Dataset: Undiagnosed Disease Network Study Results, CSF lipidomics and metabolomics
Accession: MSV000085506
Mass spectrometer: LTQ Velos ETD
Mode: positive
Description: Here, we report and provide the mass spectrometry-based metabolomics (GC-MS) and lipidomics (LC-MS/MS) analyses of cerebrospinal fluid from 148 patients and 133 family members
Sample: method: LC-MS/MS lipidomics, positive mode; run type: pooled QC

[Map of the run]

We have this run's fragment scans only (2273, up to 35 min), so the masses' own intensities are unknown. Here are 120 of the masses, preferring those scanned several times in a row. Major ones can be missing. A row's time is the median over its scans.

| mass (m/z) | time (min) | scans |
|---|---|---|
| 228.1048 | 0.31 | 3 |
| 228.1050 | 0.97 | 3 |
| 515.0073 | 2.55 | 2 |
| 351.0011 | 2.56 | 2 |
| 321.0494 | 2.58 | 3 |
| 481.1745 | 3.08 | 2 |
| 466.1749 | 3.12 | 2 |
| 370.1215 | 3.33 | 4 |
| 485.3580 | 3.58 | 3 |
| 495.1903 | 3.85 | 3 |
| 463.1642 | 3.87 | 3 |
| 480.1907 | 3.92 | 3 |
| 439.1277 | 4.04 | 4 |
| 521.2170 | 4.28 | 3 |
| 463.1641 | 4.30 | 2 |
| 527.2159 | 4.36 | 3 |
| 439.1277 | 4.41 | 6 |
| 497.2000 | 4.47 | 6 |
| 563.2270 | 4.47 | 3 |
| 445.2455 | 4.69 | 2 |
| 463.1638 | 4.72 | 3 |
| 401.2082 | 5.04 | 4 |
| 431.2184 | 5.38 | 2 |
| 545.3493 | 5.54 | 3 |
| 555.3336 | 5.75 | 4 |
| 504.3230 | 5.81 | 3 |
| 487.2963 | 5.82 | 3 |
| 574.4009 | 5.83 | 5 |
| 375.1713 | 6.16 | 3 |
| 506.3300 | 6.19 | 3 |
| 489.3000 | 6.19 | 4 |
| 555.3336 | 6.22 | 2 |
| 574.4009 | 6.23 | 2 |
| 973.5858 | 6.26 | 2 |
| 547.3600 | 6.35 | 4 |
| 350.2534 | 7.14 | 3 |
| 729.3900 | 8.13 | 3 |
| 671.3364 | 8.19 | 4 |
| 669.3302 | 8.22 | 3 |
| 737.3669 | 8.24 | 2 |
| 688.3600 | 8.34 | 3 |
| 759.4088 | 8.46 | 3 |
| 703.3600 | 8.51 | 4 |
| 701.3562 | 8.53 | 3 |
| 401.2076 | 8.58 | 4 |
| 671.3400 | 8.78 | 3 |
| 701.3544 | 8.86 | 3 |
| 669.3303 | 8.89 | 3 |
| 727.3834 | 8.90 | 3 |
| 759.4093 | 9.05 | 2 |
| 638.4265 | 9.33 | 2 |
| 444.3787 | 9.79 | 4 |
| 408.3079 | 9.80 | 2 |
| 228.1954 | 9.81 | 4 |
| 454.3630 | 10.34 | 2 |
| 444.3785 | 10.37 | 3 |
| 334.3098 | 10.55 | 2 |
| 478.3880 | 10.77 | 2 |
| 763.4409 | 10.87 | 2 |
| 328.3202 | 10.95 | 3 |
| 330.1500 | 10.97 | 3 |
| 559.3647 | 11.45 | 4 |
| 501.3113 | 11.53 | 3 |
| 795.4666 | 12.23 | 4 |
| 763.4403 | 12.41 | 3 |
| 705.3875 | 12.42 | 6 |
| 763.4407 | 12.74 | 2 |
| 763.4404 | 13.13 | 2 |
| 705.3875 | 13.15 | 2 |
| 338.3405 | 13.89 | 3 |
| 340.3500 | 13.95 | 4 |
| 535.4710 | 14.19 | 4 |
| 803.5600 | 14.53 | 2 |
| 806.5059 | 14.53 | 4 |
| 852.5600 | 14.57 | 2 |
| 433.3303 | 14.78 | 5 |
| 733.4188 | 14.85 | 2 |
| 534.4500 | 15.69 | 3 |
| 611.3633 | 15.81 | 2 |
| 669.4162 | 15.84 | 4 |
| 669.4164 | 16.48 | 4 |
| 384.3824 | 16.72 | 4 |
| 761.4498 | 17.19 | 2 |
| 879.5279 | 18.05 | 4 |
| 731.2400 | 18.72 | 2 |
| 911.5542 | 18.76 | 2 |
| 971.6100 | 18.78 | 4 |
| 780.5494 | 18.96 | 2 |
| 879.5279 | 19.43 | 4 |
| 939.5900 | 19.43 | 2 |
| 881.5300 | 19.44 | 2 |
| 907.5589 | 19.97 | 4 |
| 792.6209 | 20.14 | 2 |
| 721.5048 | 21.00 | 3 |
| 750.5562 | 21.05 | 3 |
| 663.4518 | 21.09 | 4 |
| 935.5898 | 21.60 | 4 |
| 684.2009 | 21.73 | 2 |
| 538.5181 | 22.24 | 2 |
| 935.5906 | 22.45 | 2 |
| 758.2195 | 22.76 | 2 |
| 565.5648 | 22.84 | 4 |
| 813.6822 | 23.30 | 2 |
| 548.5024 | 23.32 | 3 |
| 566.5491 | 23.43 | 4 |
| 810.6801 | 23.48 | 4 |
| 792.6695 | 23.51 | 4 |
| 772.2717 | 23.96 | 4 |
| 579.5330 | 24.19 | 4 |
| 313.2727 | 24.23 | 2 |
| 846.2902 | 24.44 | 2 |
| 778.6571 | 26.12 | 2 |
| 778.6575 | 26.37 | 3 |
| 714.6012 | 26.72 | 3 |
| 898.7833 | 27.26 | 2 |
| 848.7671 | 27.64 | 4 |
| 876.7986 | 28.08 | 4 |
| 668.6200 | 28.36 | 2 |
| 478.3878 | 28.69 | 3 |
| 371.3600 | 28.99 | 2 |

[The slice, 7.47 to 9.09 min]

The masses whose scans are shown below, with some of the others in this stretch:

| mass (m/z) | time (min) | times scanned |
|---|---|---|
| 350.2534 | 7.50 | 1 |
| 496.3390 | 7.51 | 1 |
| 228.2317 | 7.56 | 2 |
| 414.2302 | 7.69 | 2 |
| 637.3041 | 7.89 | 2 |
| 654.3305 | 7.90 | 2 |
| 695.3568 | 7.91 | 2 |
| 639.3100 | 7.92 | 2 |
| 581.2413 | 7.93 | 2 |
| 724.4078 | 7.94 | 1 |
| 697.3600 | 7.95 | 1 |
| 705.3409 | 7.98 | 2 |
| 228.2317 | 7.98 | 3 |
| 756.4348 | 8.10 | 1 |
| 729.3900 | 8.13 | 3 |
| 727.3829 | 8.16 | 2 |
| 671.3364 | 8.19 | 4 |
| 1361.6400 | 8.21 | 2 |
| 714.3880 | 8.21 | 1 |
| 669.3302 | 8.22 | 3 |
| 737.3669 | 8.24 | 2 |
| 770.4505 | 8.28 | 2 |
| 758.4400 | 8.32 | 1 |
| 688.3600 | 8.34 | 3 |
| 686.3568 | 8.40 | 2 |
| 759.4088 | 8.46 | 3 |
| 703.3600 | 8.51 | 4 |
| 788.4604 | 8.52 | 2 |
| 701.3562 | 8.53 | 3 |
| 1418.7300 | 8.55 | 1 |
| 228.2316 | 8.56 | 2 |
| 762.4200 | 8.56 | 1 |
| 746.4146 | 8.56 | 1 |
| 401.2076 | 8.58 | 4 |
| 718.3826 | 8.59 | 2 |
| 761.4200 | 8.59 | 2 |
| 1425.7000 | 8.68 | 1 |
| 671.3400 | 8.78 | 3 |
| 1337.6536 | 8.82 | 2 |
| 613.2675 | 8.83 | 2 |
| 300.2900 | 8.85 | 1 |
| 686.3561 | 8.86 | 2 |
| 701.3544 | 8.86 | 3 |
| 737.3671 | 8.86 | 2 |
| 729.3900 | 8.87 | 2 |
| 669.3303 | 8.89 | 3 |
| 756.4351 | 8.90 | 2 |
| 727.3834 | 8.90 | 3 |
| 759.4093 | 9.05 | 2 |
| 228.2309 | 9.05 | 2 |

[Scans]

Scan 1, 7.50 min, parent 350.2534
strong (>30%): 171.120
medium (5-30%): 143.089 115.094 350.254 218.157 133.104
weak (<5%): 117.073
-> Formula candidates: C18H40NOS2+ 0.19.

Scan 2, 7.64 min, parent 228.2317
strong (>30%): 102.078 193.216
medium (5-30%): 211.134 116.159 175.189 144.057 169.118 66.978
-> Ion formula probably C14H30NO+. A better scan would help confirm this. Much of the strong signal is not assigned to this ion.

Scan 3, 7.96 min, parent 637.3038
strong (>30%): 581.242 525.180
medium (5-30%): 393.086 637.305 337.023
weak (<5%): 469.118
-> Ion formula probably C33H51O8P2+. This ion alone may not settle the call. Confidence 0.77.
Peak formulas, by exact mass: 337.023: C11H15O8P2+; 393.086: C15H23O8P2+; 469.118: C21H27O8P2+ loss of C12H24; 525.180: C25H35O8P2+ loss of C8H16; 581.242: C29H43O8P2+ loss of C4H8; 637.305: precursor

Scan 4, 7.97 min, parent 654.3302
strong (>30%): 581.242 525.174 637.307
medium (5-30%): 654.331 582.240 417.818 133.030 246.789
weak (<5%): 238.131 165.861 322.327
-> Ion C33H54NO8P2+, likely [M+NH4]+ of C33H50O8P2; structure open. A better scan would help confirm this. Confidence 0.75.
Ranked candidates for C33H50O8P2 [M+NH4]+: CC(C)(C)c1ccc(OP2(=O)OCC3(CO2)COP(=O)(Oc2ccc(C(C)(C)C)cc2C(C)(C)C)OC3)c(C(C)(C)C)c1: 0.28; not listed: 0.72
Peak formulas, by exact mass: 581.242: C29H43O8P2+ loss of C4H11N; 637.307: C33H51O8P2+ loss of NH3; 654.331: precursor

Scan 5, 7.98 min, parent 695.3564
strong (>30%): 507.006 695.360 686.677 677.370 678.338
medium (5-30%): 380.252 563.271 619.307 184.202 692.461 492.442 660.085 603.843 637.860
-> Ion formula probably C35H57N2O8P2+. This ion alone may not settle the call.

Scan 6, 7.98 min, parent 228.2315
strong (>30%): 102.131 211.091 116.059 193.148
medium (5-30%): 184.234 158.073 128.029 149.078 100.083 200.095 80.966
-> Ion formula probably C14H30NO+. Much of the strong signal is not assigned to this ion.

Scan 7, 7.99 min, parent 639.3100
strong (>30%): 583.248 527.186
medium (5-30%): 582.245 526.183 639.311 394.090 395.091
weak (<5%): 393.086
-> Precursor loses C4H8 to 583.248. Formula candidates: C31H47N2O12+ 0.08.

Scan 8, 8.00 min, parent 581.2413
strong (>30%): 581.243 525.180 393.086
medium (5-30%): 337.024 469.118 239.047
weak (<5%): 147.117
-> Precursor loses C4H8 to 525.180. Fragments with one fitting formula: 147.117 C11H15+. Formula candidates: C29H43O8P2+ 0.27.

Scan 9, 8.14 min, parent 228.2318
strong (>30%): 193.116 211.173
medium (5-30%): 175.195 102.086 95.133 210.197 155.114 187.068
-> Ion formula probably C14H30NO+. A better scan would help confirm this. Much of the strong signal is not assigned to this ion.

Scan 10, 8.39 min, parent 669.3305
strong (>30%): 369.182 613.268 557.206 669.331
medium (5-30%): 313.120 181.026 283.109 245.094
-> Precursor loses C4H8 to 613.268. Formula candidates: C34H55O9P2+ 0.11.

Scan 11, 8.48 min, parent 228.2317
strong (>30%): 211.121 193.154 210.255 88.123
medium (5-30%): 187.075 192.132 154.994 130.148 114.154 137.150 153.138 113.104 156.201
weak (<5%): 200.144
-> Ion formula probably C14H30NO+. A better scan would help confirm this. Much of the strong signal is not assigned to this ion.

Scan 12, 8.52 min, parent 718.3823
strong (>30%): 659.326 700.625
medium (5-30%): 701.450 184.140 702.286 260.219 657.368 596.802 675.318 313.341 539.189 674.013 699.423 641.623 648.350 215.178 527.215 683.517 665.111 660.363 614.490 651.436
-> Ion formula probably C35H62NO10P2+. This ion alone may not settle the call. Much of the strong signal is not assigned to this ion.

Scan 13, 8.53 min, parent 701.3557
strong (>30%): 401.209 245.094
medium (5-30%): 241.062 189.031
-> Ion formula probably C35H59O10P2+. Confidence 0.75.
Peak formulas, by exact mass: 189.031: C7H10O4P+; 241.062: C11H14O4P+; 245.094: C11H18O4P+; 401.209: C20H34O6P+

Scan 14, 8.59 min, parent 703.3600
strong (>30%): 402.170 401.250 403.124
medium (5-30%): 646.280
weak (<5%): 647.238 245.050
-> Ion formula probably C35H59O10P2+. The selected precursor is its M+2 isotope peak.

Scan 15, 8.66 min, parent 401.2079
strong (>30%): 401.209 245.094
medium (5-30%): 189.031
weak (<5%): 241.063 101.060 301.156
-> Formula candidates: C20H34O6P+ 0.50. Under C20H34O6P+: assigned product ions: 301.156 C15H26O4P+, 245.094 C11H18O4P+, 241.063 C11H14O4P+, 189.031 C7H10O4P+, 101.060 C5H9O2+.

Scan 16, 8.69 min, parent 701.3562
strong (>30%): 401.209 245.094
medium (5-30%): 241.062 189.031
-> Ion formula probably C35H59O10P2+. Confidence 0.75.
Peak formulas, by exact mass: 189.031: C7H10O4P+; 241.062: C11H14O4P+; 245.094: C11H18O4P+; 401.209: C20H34O6P+

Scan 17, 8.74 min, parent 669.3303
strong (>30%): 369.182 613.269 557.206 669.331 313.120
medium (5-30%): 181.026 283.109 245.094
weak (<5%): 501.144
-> Precursor loses C4H8 to 613.269. Formula candidates: C34H55O9P2+ 0.16.

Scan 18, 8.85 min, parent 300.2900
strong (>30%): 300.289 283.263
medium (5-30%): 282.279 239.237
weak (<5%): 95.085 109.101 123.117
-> Likely Palmitoylethanolamide, CCCCCCCCCCCCCCCC(=O)NCCO or a close isomer (C18H37NO2, [M+H]+). Confidence 0.74.
Peak formulas, by exact mass: 95.085: C7H11+; 109.101: C8H13+; 123.117: C9H15+; 239.237: C16H31O+ loss of C2H7NO; 282.279: C18H36NO+ loss of H2O; 283.263: C18H35O2+ loss of NH3; 300.289: precursor

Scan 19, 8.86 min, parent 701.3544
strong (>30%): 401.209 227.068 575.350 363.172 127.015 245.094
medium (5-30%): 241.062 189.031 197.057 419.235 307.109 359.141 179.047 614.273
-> Ion formula probably C35H59O10P2+. Confidence 0.56.
Peak formulas, by exact mass: 127.015: C2H8O4P+; 179.047: C6H12O4P+; 189.031: C7H10O4P+; 197.057: C6H14O5P+; 227.068: C7H16O6P+; 241.062: C11H14O4P+; 245.094: C11H18O4P+; 307.109: C16H20O4P+; 359.141: C20H24O4P+; 363.172: C20H28O4P+; 401.209: C20H34O6P+; 419.235: C24H36O4P+; 575.350: C33H52O6P+ loss of C2H7O4P

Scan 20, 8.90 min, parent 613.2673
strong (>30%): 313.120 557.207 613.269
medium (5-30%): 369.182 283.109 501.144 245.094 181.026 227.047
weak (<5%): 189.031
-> Precursor loses C4H8 to 557.207. Formula candidates: C30H47O9P2+ 0.39.

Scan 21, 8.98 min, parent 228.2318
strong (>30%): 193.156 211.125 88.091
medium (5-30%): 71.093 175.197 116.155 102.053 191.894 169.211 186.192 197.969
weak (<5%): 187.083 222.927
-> Ion formula probably C14H30NO+. A better scan would help confirm this. Much of the strong signal is not assigned to this ion.

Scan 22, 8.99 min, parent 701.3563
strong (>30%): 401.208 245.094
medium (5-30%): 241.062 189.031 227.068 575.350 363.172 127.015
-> Ion formula probably C35H59O10P2+. Confidence 0.56.
Peak formulas, by exact mass: 127.015: C2H8O4P+; 189.031: C7H10O4P+; 227.068: C7H16O6P+; 241.062: C11H14O4P+; 245.094: C11H18O4P+; 363.172: C20H28O4P+; 401.208: C20H34O6P+; 575.350: C33H52O6P+ loss of C2H7O4P

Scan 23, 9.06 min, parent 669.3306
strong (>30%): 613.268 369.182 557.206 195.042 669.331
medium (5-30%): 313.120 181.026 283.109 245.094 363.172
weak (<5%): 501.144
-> Precursor loses C4H8 to 613.268. Formula candidates: C34H55O9P2+ 0.09.

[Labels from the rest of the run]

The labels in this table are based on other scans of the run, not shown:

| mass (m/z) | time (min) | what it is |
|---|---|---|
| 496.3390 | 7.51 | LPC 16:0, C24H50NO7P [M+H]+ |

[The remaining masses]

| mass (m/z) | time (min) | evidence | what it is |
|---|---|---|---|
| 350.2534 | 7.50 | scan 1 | unlabelled |
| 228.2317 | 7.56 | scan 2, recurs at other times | tentatively C14H30NO+ (the spectrum may be mixed) (perhaps background, or a peak's tail) |
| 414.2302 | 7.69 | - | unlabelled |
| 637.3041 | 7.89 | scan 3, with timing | probably [M+H]+ of the molecule that gives 654.3305 (C33H50O8P2) |
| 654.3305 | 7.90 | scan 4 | probably C33H50O8P2 [M+NH4]+ |
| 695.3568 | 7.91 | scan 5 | tentatively C35H57N2O8P2+ |
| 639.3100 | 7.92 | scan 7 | unlabelled |
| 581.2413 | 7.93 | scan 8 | unlabelled |
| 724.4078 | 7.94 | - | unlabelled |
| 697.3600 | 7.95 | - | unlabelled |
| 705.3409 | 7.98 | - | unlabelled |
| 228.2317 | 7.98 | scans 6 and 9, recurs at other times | tentatively C14H30NO+ (the spectrum may be mixed) (perhaps background, or a peak's tail) |
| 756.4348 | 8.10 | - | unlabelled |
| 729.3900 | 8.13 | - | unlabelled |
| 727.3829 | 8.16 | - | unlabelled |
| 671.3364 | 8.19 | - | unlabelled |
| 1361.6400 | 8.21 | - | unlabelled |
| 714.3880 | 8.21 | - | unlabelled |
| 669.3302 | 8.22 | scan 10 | unlabelled |
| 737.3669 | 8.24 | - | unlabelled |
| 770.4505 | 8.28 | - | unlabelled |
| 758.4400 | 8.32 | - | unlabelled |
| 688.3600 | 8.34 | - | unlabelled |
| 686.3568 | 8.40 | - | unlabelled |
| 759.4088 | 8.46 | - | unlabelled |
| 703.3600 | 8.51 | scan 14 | perhaps an isotope peak of C35H59O10P2+ |
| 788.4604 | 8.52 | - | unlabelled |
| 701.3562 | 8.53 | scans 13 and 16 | tentatively C35H59O10P2+ |
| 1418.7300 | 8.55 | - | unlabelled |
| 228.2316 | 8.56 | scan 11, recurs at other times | tentatively C14H30NO+ (the spectrum may be mixed) (perhaps background, or a peak's tail) |
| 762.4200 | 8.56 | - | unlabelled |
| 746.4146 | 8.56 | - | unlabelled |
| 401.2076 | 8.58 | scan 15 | unlabelled |
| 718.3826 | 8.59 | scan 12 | tentatively C35H62NO10P2+ (the spectrum may be mixed) |
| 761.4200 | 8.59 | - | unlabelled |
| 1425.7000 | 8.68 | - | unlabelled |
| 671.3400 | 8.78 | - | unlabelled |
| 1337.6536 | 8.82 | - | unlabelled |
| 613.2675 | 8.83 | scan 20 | unlabelled |
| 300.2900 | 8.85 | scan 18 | likely Palmitoylethanolamide or an isomer, C18H37NO2 [M+H]+ |
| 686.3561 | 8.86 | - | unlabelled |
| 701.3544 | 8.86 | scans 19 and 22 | tentatively C35H59O10P2+ |
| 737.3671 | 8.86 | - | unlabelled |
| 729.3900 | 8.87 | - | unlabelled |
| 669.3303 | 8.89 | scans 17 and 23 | unlabelled |
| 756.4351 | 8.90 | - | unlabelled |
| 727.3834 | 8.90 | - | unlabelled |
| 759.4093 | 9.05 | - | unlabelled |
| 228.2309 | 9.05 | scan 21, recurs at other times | tentatively C14H30NO+ (the spectrum may be mixed) (perhaps background, or a peak's tail) |

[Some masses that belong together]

- At 7.90 min, 2 masses probably come from one molecule, C33H50O8P2: 654.3305 [M+NH4]+ and 637.3041 [M+H]+.